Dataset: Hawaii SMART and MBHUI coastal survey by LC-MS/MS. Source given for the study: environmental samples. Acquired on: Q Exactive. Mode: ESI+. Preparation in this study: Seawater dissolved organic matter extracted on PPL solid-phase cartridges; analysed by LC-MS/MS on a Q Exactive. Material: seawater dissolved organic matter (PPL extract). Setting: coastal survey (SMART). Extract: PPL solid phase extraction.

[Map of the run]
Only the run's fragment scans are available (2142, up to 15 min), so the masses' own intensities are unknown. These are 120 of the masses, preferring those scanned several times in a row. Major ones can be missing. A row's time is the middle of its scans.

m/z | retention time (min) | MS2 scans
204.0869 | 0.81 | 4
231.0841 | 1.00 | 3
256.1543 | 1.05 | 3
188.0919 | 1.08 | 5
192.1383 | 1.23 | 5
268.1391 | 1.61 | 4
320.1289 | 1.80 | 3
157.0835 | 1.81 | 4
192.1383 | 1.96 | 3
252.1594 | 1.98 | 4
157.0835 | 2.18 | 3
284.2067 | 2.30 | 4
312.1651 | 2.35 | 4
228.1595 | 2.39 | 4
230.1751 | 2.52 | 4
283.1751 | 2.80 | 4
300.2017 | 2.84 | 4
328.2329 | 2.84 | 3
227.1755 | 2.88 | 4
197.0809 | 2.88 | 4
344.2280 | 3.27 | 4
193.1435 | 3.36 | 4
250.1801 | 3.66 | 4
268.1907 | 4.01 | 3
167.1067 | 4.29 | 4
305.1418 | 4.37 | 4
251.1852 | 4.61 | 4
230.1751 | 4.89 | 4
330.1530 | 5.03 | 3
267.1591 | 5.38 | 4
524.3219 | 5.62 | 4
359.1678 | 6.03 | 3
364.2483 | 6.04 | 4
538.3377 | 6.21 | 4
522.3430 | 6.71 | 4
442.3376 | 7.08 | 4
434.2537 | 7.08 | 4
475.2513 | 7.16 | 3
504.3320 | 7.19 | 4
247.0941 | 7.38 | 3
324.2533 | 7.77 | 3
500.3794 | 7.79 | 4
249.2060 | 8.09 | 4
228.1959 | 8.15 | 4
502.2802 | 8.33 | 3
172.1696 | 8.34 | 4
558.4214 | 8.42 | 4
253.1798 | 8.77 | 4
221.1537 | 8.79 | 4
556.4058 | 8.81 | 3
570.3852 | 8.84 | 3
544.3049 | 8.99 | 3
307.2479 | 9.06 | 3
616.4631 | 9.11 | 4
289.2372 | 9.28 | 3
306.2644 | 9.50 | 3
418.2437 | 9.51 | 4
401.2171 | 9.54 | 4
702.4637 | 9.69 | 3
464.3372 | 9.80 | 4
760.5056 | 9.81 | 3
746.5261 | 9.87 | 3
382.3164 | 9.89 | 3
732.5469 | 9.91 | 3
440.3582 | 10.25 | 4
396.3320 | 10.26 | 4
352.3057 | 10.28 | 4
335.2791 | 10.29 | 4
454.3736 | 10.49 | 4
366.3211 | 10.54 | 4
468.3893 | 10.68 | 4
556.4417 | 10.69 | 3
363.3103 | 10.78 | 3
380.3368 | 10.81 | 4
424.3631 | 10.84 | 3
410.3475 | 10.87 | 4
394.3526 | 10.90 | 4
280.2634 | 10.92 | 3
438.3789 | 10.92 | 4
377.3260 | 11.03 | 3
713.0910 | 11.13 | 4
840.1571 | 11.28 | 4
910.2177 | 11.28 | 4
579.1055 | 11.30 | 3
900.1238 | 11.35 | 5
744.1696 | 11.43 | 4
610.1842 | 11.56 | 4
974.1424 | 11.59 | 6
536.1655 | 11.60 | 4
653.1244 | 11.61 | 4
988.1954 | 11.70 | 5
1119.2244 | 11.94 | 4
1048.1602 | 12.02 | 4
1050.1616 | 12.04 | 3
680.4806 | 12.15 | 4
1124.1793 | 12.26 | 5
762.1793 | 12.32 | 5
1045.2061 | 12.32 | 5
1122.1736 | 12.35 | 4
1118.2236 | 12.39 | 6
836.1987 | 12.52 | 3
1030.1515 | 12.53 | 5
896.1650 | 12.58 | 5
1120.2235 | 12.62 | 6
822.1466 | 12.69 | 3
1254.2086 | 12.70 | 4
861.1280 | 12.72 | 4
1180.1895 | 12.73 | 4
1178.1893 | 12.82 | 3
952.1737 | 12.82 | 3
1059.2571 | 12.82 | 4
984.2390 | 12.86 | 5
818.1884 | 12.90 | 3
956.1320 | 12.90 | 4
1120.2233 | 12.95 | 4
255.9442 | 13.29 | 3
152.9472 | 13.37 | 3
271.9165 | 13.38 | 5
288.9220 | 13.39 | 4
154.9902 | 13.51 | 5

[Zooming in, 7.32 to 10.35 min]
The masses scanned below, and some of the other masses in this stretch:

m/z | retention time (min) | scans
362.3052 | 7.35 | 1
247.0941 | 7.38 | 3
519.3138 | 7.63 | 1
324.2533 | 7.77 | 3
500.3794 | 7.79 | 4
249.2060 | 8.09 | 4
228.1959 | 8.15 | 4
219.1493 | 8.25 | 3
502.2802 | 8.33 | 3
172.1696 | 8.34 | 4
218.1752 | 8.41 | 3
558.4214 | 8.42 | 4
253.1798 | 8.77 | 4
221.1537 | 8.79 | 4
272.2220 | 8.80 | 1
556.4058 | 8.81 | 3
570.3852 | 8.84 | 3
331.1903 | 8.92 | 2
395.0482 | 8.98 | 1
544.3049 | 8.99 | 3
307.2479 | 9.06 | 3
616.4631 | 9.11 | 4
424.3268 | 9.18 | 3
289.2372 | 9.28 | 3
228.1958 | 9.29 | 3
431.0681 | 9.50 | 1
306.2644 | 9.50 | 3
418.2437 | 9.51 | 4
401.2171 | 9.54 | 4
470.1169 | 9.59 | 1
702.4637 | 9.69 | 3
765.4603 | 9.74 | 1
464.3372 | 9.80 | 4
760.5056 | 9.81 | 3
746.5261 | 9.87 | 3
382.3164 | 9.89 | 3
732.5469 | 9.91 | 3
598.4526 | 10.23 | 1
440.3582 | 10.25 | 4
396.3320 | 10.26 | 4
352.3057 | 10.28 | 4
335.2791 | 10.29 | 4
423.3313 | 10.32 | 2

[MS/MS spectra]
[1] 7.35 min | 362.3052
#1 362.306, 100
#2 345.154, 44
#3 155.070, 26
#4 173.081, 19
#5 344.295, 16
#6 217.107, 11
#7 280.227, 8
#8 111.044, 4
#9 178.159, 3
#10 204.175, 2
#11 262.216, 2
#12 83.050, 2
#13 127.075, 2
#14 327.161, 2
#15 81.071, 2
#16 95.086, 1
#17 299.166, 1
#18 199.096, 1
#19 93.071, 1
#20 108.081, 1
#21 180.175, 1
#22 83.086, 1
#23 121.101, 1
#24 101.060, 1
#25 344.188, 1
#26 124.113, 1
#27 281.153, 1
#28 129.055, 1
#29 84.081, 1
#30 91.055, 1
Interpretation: Ion formula probably C23H40NO2+.

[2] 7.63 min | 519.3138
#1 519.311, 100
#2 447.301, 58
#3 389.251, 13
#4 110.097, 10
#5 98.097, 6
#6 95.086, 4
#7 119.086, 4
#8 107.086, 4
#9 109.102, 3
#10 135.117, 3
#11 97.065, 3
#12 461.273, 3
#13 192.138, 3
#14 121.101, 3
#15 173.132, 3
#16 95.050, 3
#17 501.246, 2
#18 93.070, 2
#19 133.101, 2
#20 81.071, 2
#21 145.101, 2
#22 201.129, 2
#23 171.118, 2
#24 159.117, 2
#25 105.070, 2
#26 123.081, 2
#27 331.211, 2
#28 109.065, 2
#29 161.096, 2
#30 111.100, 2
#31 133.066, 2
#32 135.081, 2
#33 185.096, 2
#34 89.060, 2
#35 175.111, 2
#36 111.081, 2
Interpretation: Small ions: 119.086 C9H11+, 110.097 C7H12N+, 107.086 C8H11+, 98.097 C6H12N+, 95.086 C7H11+.

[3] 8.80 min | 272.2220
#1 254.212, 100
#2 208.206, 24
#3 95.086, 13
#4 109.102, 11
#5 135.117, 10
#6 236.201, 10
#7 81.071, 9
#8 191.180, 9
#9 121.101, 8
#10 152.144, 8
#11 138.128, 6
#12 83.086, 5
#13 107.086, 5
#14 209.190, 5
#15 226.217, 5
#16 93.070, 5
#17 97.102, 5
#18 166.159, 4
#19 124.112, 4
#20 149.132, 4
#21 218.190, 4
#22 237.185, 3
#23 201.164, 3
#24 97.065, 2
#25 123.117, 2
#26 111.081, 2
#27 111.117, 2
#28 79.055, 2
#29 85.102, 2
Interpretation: C15H30NO3+; most likely C15H29NO3 as [M+H]+. No structure assigned. (p = 0.98).
Structure candidates for C15H29NO3 [M+H]+, most likely first:
  15-amino-15-oxopentadecanoic acid, NC(=O)CCCCCCCCCCCCCC(=O)O (in silico) 0.16
  other 0.84
Assigned peaks:
  254.212 C15H28NO2+ loss of H2O
  236.201 C15H26NO+ loss of 2 H2O
  226.217 C14H28NO+ loss of CH2O2
  209.190 C14H25O+ loss of CH5NO2
  208.206 C14H26N+ loss of CH2O2 + H2O
  191.180 C14H23+
  166.159 C11H20N+
  152.144 C10H18N+
  138.128 C9H16N+
  135.117 C10H15+
  121.101 C9H13+
  109.102 C8H13+
  107.086 C8H11+
  97.102 C7H13+
  95.086 C7H11+
  93.070 C7H9+
  83.086 C6H11+
  81.071 C6H9+

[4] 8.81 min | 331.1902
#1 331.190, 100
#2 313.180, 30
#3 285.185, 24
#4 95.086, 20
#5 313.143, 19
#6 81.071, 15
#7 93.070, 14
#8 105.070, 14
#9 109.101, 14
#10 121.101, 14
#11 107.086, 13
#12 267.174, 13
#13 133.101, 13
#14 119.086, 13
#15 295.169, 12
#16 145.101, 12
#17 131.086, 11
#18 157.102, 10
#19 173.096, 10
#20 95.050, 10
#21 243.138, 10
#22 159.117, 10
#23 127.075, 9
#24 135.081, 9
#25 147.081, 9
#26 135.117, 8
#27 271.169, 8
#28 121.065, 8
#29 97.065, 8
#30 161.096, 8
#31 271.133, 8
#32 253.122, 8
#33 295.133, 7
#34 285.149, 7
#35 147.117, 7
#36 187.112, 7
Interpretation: Ion formula C20H27O4+; adduct and structure open. (p = 1.00).
Assigned peaks:
  331.190 C20H27O4+ precursor
  313.180 C20H25O3+ loss of H2O
  295.169 C20H23O2+ loss of 2 H2O
  285.185 C19H25O2+ loss of CH2O2
  285.149 C18H21O3+ loss of C2H6O
  271.133 C17H19O3+ loss of C3H8O
  267.174 C19H23O+ loss of CH2O2 + H2O
  253.122 C17H17O2+
  243.138 C16H19O2+ loss of C4H8O2
  187.112 C13H15O+
  173.096 C12H13O+
  161.096 C11H13O+
  159.117 C12H15+
  157.102 C12H13+
  147.117 C11H15+
  147.081 C10H11O+
  145.101 C11H13+
  135.117 C10H15+
  135.081 C9H11O+
  133.101 C10H13+
  131.086 C10H11+
  127.075 C7H11O2+
  121.101 C9H13+
  121.065 C8H9O+
  119.086 C9H11+
  109.101 C8H13+
  107.086 C8H11+
  105.070 C8H9+
  97.065 C6H9O+
  95.086 C7H11+
  95.050 C6H7O+
  93.070 C7H9+
  81.071 C6H9+

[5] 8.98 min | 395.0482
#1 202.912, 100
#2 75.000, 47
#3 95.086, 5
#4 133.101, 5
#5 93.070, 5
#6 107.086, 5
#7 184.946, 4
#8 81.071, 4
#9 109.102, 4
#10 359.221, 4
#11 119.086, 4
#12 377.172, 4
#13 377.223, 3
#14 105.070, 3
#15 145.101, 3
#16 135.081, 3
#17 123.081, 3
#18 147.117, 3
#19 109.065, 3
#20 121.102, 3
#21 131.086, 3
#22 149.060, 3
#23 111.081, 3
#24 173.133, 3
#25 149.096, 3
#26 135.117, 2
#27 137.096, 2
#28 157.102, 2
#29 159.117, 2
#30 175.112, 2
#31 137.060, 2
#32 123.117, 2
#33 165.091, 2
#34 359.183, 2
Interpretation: Small ions: 133.101 C10H13+, 95.086 C7H11+, 93.070 C7H9+.

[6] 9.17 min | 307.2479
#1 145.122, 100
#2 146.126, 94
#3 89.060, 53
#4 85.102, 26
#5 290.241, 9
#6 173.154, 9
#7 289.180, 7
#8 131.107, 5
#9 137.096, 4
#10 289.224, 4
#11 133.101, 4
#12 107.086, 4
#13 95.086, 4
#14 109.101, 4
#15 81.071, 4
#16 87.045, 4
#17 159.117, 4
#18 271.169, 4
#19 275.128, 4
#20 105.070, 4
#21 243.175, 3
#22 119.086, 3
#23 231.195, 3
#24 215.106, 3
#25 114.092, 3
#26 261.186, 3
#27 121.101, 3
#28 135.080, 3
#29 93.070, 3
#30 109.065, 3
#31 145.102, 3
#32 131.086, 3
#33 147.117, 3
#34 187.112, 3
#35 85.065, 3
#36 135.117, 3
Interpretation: C16H35O5+; most likely C16H34O5 as [M+H]+. No structure assigned. (p = 0.92). Class: Organooxygen compounds.
Structure candidates for C16H34O5 [M+H]+, most likely first:
  CCCCCCCCOCCOCCOCCOCCO 0.23
  1-[2-[2-[2-(2-butoxyethoxy)ethoxy]ethoxy]ethoxy]butane, CCCCOCCOCCOCCOCCOCCCC 0.05
  other 0.72
Assigned peaks:
  173.154 C10H21O2+
  145.122 C8H17O2+
  137.096 C9H13O+
  133.101 C10H13+
  131.107 C7H15O2+
  109.101 C8H13+
  107.086 C8H11+
  95.086 C7H11+
  89.060 C4H9O2+
  85.102 C6H13+
  81.071 C6H9+

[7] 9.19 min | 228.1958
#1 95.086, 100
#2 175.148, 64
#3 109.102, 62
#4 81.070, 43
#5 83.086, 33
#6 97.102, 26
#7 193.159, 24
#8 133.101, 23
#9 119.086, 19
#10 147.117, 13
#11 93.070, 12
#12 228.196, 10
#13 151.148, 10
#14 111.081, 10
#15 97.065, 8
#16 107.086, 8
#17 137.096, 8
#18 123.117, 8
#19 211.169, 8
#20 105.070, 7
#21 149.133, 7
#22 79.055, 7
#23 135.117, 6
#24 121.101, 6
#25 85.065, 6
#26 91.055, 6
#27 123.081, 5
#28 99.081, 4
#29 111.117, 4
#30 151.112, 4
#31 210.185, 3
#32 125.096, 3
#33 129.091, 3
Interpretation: Ion formula C13H26NO2+; adduct and structure open. (p = 1.00). Class: Fatty Acyls.
Assigned peaks:
  228.196 C13H26NO2+ precursor
  211.169 C13H23O2+ loss of NH3
  193.159 C13H21O+ loss of H2O + NH3
  175.148 C13H19+ loss of 2 H2O + NH3
  151.148 C11H19+ loss of C2H7NO2
  149.133 C11H17+
  147.117 C11H15+
  135.117 C10H15+
  133.101 C10H13+
  123.117 C9H15+
  123.081 C8H11O+
  121.101 C9H13+
  119.086 C9H11+
  111.081 C7H11O+
  109.102 C8H13+
  107.086 C8H11+
  105.070 C8H9+
  97.102 C7H13+
  97.065 C6H9O+
  95.086 C7H11+
  93.070 C7H9+
  91.055 C7H7+
  85.065 C5H9O+
  83.086 C6H11+
  81.070 C6H9+
  79.055 C6H7+

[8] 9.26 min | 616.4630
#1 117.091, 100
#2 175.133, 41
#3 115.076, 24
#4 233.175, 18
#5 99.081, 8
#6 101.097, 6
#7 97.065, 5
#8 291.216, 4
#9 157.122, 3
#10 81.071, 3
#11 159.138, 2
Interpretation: [M+NH4]+ of C30H62O11: PPG (10), CC(O)COC(C)COC(C)COC(C)COC(C)COC(C)COC(C)COC(C)COC(C)COC(C)CO, or an isomer much like it. (p = 0.95). Class: Organooxygen compounds.
Structure candidates for C30H62O11 [M+NH4]+, most likely first:
  PPG (10), CC(O)COC(C)COC(C)COC(C)COC(C)COC(C)COC(C)COC(C)COC(C)COC(C)CO 0.48
  CC(O)COC(C)COC(C)COC(C)COC(C)COCC(C)OCC(C)OCC(C)OCC(C)OCC(C)O 0.10
  other 0.42
Assigned peaks:
  291.216 C15H31O5+
  233.175 C12H25O4+
  175.133 C9H19O3+
  117.091 C6H13O2+
  115.076 C6H11O2+
  101.097 C6H13O+
  99.081 C6H11O+
  97.065 C6H9O+

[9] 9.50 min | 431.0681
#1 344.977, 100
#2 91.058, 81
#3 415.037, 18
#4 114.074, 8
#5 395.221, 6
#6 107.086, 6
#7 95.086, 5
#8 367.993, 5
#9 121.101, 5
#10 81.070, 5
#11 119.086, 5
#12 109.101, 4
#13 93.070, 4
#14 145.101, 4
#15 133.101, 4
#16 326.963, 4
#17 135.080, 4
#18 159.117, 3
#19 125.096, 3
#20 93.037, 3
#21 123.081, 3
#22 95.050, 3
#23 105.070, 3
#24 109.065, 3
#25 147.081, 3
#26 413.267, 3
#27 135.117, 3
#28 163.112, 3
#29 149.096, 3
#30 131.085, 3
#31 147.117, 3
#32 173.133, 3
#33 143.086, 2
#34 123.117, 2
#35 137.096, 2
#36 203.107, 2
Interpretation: Small ions: 107.086 C8H11+, 95.086 C7H11+.

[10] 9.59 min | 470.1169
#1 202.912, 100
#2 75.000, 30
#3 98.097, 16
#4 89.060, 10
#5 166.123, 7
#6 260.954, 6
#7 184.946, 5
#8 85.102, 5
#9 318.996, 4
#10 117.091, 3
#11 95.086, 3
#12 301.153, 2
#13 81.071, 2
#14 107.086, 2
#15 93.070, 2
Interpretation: Small ions: 166.123 C10H16NO+, 98.097 C6H12N+, 89.060 C4H9O2+.

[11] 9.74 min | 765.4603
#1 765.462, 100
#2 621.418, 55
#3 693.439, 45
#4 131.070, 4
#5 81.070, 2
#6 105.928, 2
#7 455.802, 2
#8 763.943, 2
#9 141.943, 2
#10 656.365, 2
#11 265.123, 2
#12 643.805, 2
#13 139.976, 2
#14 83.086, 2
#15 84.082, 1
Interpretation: C36H70NaO15+; most likely C36H70O15 as [M+Na]+. No structure assigned. This ion alone may not settle the call. (p = 0.74).
Assigned peaks:
  765.462 C36H70NaO15+ precursor
  693.439 C33H66NaO13+ loss of C3H4O2
  621.418 C30H62NaO11+
  131.070 C6H11O3+

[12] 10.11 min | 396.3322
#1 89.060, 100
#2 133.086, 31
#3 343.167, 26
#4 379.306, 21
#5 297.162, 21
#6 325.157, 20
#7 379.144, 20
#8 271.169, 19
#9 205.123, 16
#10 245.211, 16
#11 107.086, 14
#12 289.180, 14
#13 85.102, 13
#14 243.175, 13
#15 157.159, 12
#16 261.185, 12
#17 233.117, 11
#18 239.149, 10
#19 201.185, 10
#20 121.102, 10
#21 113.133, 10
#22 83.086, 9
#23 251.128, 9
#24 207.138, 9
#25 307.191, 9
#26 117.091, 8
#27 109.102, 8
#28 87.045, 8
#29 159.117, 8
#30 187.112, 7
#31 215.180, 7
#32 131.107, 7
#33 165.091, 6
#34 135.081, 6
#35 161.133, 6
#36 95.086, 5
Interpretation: C20H46NO6+; most likely C20H42O6 as [M+NH4]+. No structure assigned. (p = 0.99). Class: Organooxygen compounds.
Structure candidates for C20H42O6 [M+NH4]+, most likely first:
  2-[2-[2-[2-(2-decoxyethoxy)ethoxy]ethoxy]ethoxy]ethanol, CCCCCCCCCCOCCOCCOCCOCCOCCO 0.12
  CCCCCCCCOCCOCCOCCOCCOCCOCC 0.05
  other 0.83
Assigned peaks:
  379.306 C20H43O6+ loss of NH3
  239.149 C10H23O6+
  215.180 C16H23+
  207.138 C13H19O2+
  201.185 C12H25O2+
  165.091 C10H13O2+
  161.133 C12H17+
  159.117 C12H15+
  157.159 C10H21O+
  135.081 C9H11O+
  133.086 C6H13O3+
  131.107 C7H15O2+
  121.102 C9H13+
  117.091 C6H13O2+
  113.133 C8H17+
  109.102 C8H13+
  107.086 C8H11+
  95.086 C7H11+
  89.060 C4H9O2+
  87.045 C4H7O2+
  85.102 C6H13+
  83.086 C6H11+

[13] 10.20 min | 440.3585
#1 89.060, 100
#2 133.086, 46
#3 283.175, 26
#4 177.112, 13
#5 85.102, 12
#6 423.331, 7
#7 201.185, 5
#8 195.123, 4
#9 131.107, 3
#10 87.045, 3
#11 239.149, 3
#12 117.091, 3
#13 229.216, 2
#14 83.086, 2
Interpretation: C22H50NO7+; most likely C22H46O7 as [M+NH4]+. No structure assigned. (p = 0.98). Class: Organooxygen compounds.
Structure candidates for C22H46O7 [M+NH4]+, most likely first:
  CCCCCCCCCCOCCOCCOCCOCCOCCOCCO 0.44
  CC(C)CCCCCCCOCCOCCOCCOCCOCCOCCO 0.05
  other 0.51
Assigned peaks:
  423.331 C22H47O7+ loss of NH3
  283.175 C12H27O7+
  201.185 C12H25O2+
  177.112 C8H17O4+
  133.086 C6H13O3+
  89.060 C4H9O2+
  85.102 C6H13+

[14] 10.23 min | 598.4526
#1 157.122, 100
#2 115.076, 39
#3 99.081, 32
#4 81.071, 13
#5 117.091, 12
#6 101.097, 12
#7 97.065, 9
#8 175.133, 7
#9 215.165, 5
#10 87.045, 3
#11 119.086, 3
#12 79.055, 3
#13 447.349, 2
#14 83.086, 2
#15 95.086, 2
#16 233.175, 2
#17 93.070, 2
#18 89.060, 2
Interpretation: C30H64NO10+; most likely C30H60O10 as [M+NH4]+. No structure assigned. (p = 0.90). Class: Organooxygen compounds.
Structure candidates for C30H60O10 [M+NH4]+, most likely first:
  C=CCOCC(C)OCC(C)OCC(C)OCC(C)OCC(C)OCC(C)OCC(C)OCC(C)OCC(C)O (in silico) 0.16
  C=CCOC(C)COC(C)COC(C)COC(C)COC(C)COC(C)COC(C)COC(C)COC(C)CO (in silico) 0.04
  1,5,9,13,17,21,25,29,33,37-decaoxacyclotetracontane, C1COCCCOCCCOCCCOCCCOCCCOCCCOCCCOCCCOCCCOC1 0.03
  other 0.77
Assigned peaks:
  215.165 C12H23O3+
  175.133 C9H19O3+
  157.122 C9H17O2+
  117.091 C6H13O2+
  115.076 C6H11O2+
  101.097 C6H13O+
  99.081 C6H11O+
  97.065 C6H9O+
  81.071 C6H9+

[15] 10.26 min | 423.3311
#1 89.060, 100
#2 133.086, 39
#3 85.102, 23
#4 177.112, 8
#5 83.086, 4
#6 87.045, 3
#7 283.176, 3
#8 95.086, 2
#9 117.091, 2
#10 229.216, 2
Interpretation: Comes out with scan 13, and the two masses fit one molecule, C22H46O7, as [M+NH4]+ there and [M+H]+ here. [M+H]+ of C22H46O7; a weak lead is CCCCCCCCCCOCCOCCOCCOCCOCCOCCO or something close to it. (p = 0.63). Class: Organooxygen compounds.
Assigned peaks:
  177.112 C8H17O4+
  133.086 C6H13O3+
  89.060 C4H9O2+
  85.102 C6H13+
  83.086 C6H11+

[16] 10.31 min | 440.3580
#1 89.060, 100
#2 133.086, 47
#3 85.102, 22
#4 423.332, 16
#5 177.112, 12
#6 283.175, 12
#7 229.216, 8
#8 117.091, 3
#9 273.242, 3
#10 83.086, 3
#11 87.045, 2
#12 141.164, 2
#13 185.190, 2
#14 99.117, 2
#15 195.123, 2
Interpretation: Appears at about the same time as scan 15, and the two masses fit one molecule, C22H46O7, as [M+H]+ there and [M+NH4]+ here. That would make the ion C22H50NO7+.
Structure candidates for C22H46O7 [M+NH4]+, most likely first:
  CCCCCCCCCCOCCOCCOCCOCCOCCOCCO 0.45
  CC(C)CCCCCCCOCCOCCOCCOCCOCCOCCO 0.06
  other 0.49
Assigned peaks:
  423.332 C22H47O7+ loss of NH3
  283.175 C12H27O7+
  229.216 C14H29O2+
  177.112 C8H17O4+
  133.086 C6H13O3+
  89.060 C4H9O2+
  85.102 C6H13+

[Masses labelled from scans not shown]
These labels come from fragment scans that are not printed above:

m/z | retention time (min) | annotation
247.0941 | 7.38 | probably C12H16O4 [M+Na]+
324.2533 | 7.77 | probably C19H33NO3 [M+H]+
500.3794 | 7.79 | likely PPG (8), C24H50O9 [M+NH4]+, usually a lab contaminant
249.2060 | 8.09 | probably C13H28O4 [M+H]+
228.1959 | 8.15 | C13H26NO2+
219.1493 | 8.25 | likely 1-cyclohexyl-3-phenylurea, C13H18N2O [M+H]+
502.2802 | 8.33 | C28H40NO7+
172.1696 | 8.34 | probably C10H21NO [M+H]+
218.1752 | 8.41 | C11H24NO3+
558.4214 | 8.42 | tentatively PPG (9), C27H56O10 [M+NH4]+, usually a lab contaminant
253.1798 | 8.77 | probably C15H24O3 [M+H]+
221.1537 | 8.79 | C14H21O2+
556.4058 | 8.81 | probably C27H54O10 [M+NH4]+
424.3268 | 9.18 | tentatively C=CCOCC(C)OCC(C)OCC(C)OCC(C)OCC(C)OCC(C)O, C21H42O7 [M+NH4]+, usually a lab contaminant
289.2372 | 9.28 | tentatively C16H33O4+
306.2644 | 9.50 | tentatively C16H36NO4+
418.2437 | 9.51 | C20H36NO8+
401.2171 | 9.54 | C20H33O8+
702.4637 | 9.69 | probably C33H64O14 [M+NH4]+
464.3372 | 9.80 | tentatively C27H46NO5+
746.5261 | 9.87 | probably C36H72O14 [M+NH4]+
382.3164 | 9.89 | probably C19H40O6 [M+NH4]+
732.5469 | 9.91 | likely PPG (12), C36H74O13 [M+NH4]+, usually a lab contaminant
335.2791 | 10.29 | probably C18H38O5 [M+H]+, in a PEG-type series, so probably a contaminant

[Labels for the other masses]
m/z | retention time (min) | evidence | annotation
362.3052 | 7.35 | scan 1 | tentatively C23H40NO2+
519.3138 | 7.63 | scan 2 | unassigned
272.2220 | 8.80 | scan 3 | probably C15H29NO3 [M+H]+
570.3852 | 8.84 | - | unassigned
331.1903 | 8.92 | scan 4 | C20H27O4+
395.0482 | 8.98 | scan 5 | unassigned
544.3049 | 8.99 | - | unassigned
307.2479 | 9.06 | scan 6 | probably C16H34O5 [M+H]+
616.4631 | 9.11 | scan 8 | PPG (10) or an isomer, C30H62O11 [M+NH4]+, usually a lab contaminant
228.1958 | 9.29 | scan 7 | C13H26NO2+
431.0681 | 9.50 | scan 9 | unassigned
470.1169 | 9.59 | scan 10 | unassigned
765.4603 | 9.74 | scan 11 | probably C36H70O15 [M+Na]+
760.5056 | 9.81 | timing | probably [M+NH4]+ of the molecule that gives 765.4603 (C36H70O15)
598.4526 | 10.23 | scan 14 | probably C30H60O10 [M+NH4]+
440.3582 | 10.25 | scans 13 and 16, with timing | probably [M+NH4]+ of the molecule that gives 423.3313 (tentatively CCCCCCCCCCOCCOCCOCCOCCOCCOCCO or an isomer), usually a lab contaminant
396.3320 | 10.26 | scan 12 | probably C20H42O6 [M+NH4]+, in a PEG-type series, so probably a contaminant
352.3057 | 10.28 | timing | probably [M+NH4]+ of the molecule that gives 335.2791 (C18H38O5), in a PEG-type series, so probably a contaminant
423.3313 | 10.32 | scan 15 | tentatively CCCCCCCCCCOCCOCCOCCOCCOCCOCCO or an isomer, C22H46O7 [M+H]+, usually a lab contaminant

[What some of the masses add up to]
- At 9.74 min, 2 masses probably come from one molecule, C36H70O15: 765.4603 [M+Na]+ and 760.5056 [M+NH4]+.
- At 10.29 min, 2 masses probably come from one molecule, C18H38O5, in a PEG-type series, so probably a contaminant: 335.2791 [M+H]+ and 352.3057 [M+NH4]+.
- At 10.32 min, 2 masses probably come from one molecule, tentatively CCCCCCCCCCOCCOCCOCCOCCOCCOCCO or an isomer (C22H46O7), usually a lab contaminant: 423.3313 [M+H]+ and 440.3582 [M+NH4]+.